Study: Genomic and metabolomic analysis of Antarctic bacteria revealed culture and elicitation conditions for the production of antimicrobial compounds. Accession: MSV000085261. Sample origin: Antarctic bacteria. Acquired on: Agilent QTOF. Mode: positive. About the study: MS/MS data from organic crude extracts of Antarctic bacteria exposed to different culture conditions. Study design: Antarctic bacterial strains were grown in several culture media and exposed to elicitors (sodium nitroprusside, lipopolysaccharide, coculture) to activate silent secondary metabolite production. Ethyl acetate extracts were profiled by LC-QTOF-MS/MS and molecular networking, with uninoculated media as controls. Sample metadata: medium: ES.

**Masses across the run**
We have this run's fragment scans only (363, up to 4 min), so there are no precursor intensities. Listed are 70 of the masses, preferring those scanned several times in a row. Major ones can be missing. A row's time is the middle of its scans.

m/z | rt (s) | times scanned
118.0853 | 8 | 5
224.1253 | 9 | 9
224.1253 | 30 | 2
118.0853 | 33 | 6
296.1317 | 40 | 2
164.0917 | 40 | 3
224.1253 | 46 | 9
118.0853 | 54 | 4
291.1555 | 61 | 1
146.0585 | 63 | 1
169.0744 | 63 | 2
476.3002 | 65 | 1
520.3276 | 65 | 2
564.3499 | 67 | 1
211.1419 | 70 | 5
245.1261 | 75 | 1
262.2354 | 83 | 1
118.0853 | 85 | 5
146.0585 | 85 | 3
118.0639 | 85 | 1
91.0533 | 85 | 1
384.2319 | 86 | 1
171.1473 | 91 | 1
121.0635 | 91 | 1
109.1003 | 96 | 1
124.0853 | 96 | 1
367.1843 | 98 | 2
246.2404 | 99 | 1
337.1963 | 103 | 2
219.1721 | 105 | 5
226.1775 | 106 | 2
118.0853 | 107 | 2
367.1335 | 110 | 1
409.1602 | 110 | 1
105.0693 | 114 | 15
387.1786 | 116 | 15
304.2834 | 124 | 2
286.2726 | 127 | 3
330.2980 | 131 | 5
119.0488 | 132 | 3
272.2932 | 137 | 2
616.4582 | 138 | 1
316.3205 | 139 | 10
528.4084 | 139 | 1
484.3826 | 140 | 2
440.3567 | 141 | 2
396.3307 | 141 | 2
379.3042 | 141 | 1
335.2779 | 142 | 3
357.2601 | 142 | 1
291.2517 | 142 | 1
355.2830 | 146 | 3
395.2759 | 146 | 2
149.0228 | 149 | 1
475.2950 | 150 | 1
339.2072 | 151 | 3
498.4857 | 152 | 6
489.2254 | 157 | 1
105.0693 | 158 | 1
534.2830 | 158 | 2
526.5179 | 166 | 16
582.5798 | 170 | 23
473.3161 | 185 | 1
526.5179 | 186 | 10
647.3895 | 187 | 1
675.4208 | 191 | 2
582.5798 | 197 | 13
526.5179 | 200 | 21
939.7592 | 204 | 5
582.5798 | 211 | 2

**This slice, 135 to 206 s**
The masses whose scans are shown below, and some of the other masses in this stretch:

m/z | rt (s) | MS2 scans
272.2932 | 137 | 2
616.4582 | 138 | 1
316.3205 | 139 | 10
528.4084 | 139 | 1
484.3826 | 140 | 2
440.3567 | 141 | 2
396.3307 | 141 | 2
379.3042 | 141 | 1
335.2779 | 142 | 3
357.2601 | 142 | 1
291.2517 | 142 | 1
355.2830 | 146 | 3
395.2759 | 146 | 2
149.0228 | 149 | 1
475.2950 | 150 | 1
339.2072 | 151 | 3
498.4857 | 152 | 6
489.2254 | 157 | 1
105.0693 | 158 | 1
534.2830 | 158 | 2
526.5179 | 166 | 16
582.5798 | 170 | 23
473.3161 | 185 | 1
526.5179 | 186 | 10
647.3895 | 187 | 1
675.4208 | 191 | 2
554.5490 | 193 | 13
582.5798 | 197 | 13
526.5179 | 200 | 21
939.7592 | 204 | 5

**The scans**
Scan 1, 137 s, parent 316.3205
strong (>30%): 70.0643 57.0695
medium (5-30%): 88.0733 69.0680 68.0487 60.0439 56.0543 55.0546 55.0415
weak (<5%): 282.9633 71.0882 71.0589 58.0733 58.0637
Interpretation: Tentatively 2-[2-hydroxyethyl(pentadecyl)amino]ethanol, CCCCCCCCCCCCCCCN(CCO)CCO or a related isomer (C19H41NO2, [M+H]+). Likely class: Organonitrogen compounds.
Peaks: 55.0546 C4H7+; 57.0695 C4H9+; 60.0439 C2H6NO+; 68.0487 C4H6N+; 70.0643 C4H8N+

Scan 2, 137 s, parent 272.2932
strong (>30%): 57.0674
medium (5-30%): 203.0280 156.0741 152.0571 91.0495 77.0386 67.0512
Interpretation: Ion formula probably C17H38NO+. A better scan would help confirm this. Much of the strong signal is not assigned to this ion.

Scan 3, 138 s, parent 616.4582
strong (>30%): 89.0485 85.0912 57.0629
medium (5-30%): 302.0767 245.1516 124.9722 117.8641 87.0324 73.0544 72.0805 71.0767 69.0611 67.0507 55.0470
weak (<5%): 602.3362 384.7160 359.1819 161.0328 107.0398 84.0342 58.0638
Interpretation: Ion formula probably C30H66NO11+. A better scan would help confirm this. Much of the strong signal is not assigned to this ion.

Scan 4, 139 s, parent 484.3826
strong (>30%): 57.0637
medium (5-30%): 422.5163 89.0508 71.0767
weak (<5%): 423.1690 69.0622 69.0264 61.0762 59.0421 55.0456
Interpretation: Ion formula probably C24H54NO8+. A better scan would help confirm this. Much of the strong signal is not assigned to this ion.

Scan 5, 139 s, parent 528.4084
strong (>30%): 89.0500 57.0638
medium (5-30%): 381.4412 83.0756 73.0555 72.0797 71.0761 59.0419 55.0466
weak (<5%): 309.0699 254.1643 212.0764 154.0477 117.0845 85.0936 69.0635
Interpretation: Ion formula probably C26H58NO9+. A better scan would help confirm this. Much of the strong signal is not assigned to this ion.

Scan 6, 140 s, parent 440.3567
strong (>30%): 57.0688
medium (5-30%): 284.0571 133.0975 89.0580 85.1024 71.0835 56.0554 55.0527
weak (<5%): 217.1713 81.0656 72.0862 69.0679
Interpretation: Likely formula C22H46O7 ([M+NH4]+, ion C22H50NO7+). Likely class: Organooxygen compounds.
Candidates for C22H46O7 [M+NH4]+, with the chance of each: CCCCCCCCCCOCCOCCOCCOCCOCCOCCO 50%; something else 50%
Peaks: 55.0527 C4H7+; 57.0688 C4H9+; 85.1024 C6H13+; 89.0580 C4H9O2+

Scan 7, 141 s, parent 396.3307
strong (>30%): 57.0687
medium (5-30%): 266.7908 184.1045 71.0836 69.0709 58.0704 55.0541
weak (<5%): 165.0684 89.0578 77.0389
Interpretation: Ion formula probably C20H46NO6+.
Candidates for C20H42O6 [M+NH4]+, with the chance of each: 2-[2-[2-[2-(2-decoxyethoxy)ethoxy]ethoxy]ethoxy]ethanol, CCCCCCCCCCOCCOCCOCCOCCOCCO 16%; CCCCC(CC)CCCOCCOCCOCCOCCOCCO 6%; CCCCCCC(C)CCOCCOCCOCCOCCOCCO 4%; something else 74%
Peaks: 55.0541 C4H7+; 57.0687 C4H9+; 69.0709 C5H9+; 89.0578 C4H9O2+

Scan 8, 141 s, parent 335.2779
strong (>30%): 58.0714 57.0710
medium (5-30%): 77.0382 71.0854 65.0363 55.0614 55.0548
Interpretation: Ion formula probably C18H39O5+.
Candidates for C18H38O5 [M+H]+, with the chance of each: 2-[2-[2-(2-decoxyethoxy)ethoxy]ethoxy]ethanol, CCCCCCCCCCOCCOCCOCCOCCO 25%; 2-[2-[2-[2-(8-methylnonoxy)ethoxy]ethoxy]ethoxy]ethanol, CC(C)CCCCCCCOCCOCCOCCOCCO 4%; 2-[2-[2-[2-(3-methylnonoxy)ethoxy]ethoxy]ethoxy]ethanol, CCCCCCC(C)CCOCCOCCOCCOCCO 3%; something else 68%
Peaks: 55.0548 C4H7+; 57.0710 C4H9+; 71.0854 C5H11+; 77.0382 C6H5+

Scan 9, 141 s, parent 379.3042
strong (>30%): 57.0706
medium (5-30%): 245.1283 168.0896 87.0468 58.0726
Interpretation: Ion formula probably C20H43O6+. Another ion of the same compound would help confirm this.
Peaks: 57.0706 C4H9+

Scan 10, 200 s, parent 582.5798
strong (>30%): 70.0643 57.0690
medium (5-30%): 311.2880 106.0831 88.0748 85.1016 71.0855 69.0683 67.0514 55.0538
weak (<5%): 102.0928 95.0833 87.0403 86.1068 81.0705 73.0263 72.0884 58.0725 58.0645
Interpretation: Candidate ion formulas, none certain: C37H76NO3+ 0.79. The first would be C37H75NO3 as [M+H]+. If C37H76NO3+: peaks explained: 88.0748 C4H10NO+, 85.1016 C6H13+, 81.0705 C6H9+, 71.0855 C5H11+, 70.0643 C4H8N+, 69.0683 C5H9+, 58.0645 C3H8N+, 57.0690 C4H9+, 55.0538 C4H7+.

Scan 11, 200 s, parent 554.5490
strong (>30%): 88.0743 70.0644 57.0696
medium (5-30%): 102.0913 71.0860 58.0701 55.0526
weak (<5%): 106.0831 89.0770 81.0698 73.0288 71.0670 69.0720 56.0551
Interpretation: Ion formula probably C35H72NO3+.
Peaks: 55.0526 C4H7+; 57.0696 C4H9+; 71.0860 C5H11+

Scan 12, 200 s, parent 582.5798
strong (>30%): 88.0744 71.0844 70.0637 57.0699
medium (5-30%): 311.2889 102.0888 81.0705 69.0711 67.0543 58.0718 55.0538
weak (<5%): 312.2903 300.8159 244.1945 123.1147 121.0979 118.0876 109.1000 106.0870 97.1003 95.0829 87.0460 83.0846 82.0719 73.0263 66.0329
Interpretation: Candidate ion formulas, none certain: C37H76NO3+ 0.81. The first would be C37H75NO3 as [M+H]+. If C37H76NO3+: assigned product ions: 88.0744 C4H10NO+, 81.0705 C6H9+, 71.0844 C5H11+, 70.0637 C4H8N+, 69.0711 C5H9+, 67.0543 C5H7+, 57.0699 C4H9+, 55.0538 C4H7+.

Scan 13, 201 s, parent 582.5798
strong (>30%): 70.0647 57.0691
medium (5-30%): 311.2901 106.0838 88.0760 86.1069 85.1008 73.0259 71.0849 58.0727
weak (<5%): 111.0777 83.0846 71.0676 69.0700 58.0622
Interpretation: Candidate ion formulas, none certain: C37H76NO3+ 0.75. The first would be C37H75NO3 as [M+H]+. If C37H76NO3+: assigned ions: 88.0760 C4H10NO+, 85.1008 C6H13+, 83.0846 C6H11+, 71.0849 C5H11+, 70.0647 C4H8N+, 69.0700 C5H9+, 57.0691 C4H9+.

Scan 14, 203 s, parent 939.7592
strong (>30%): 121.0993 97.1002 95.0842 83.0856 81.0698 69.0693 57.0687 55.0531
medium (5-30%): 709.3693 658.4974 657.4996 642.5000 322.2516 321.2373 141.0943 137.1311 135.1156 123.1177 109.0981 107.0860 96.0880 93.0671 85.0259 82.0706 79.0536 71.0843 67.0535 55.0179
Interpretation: Likely formula C57H104O8 ([M+Na]+, ion C57H104NaO8+).
Peaks: 55.0179 C3H3O+; 55.0531 C4H7+; 57.0687 C4H9+; 67.0535 C5H7+; 69.0693 C5H9+; 71.0843 C5H11+; 79.0536 C6H7+; 81.0698 C6H9+; 83.0856 C6H11+; 85.0259 C2H6NaO2+; 97.1002 C7H13+; 107.0860 C8H11+; 123.1177 C9H15+; 135.1156 C10H15+; 321.2373 C18H34NaO3+; 657.4996 C39H70NaO6+

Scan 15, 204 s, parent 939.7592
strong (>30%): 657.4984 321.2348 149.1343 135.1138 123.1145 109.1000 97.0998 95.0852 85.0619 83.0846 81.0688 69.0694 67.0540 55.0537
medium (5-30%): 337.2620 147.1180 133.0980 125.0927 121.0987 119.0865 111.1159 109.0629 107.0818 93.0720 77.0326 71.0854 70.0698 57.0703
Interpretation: Likely formula C57H104O8 ([M+Na]+, ion C57H104NaO8+).
Peaks: 55.0537 C4H7+; 57.0703 C4H9+; 67.0540 C5H7+; 69.0694 C5H9+; 71.0854 C5H11+; 83.0846 C6H11+; 95.0852 C7H11+; 97.0998 C7H13+; 111.1159 C8H15+; 119.0865 C9H11+; 125.0927 C6H14NaO+; 147.1180 C11H15+; 657.4984 C39H70NaO6+

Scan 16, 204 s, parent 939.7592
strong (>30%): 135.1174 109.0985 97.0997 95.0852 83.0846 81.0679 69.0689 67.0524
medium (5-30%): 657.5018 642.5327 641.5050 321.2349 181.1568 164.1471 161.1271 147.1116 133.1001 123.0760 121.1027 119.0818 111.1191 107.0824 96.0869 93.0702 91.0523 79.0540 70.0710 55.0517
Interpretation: Likely formula C57H104O8 ([M+Na]+, ion C57H104NaO8+).
Peaks: 69.0689 C5H9+; 79.0540 C6H7+; 83.0846 C6H11+; 93.0702 C7H9+; 95.0852 C7H11+; 97.0997 C7H13+; 133.1001 C10H13+; 135.1174 C10H15+; 641.5050 C39H70NaO5+

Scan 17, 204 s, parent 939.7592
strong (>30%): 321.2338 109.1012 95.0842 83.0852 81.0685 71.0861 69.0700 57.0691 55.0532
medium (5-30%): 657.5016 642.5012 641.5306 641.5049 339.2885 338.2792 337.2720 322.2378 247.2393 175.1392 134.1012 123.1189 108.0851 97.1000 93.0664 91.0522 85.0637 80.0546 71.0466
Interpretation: Likely formula C57H104O8 ([M+Na]+, ion C57H104NaO8+). A better scan would help confirm this.
Peaks: 55.0532 C4H7+; 57.0691 C4H9+; 69.0700 C5H9+; 71.0861 C5H11+; 83.0852 C6H11+; 85.0637 C5H9O+; 97.1000 C7H13+; 109.1012 C8H13+; 641.5049 C39H70NaO5+

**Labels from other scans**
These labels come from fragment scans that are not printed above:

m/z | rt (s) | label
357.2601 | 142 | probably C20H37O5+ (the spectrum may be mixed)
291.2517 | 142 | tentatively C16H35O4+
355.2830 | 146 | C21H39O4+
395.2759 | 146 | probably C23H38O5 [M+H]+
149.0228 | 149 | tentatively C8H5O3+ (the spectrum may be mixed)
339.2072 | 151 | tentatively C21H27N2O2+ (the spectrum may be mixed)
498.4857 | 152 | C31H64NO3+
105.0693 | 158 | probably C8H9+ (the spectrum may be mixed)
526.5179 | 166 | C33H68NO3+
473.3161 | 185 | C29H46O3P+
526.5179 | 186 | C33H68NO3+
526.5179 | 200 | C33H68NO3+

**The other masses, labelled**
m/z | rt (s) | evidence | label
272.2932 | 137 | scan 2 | tentatively C17H38NO+ (the spectrum may be mixed)
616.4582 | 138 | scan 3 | tentatively C30H66NO11+ (the spectrum may be mixed)
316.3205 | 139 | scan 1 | tentatively 2-[2-hydroxyethyl(pentadecyl)amino]ethanol or an isomer, C19H41NO2 [M+H]+, usually a lab contaminant
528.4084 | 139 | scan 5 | tentatively C26H58NO9+ (the spectrum may be mixed)
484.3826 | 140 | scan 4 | tentatively C24H54NO8+ (the spectrum may be mixed)
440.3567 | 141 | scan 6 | probably C22H46O7 [M+NH4]+
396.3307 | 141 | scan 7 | tentatively C20H46NO6+
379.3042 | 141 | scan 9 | tentatively C20H43O6+
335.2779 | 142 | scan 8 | tentatively C18H39O5+
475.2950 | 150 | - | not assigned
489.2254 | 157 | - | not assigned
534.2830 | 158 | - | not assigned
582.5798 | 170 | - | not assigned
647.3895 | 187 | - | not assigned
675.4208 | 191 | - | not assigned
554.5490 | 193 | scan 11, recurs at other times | tentatively C35H72NO3+ (perhaps background, or a peak's tail)
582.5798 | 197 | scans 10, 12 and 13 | not assigned
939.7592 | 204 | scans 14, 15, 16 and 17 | probably C57H104O8 [M+Na]+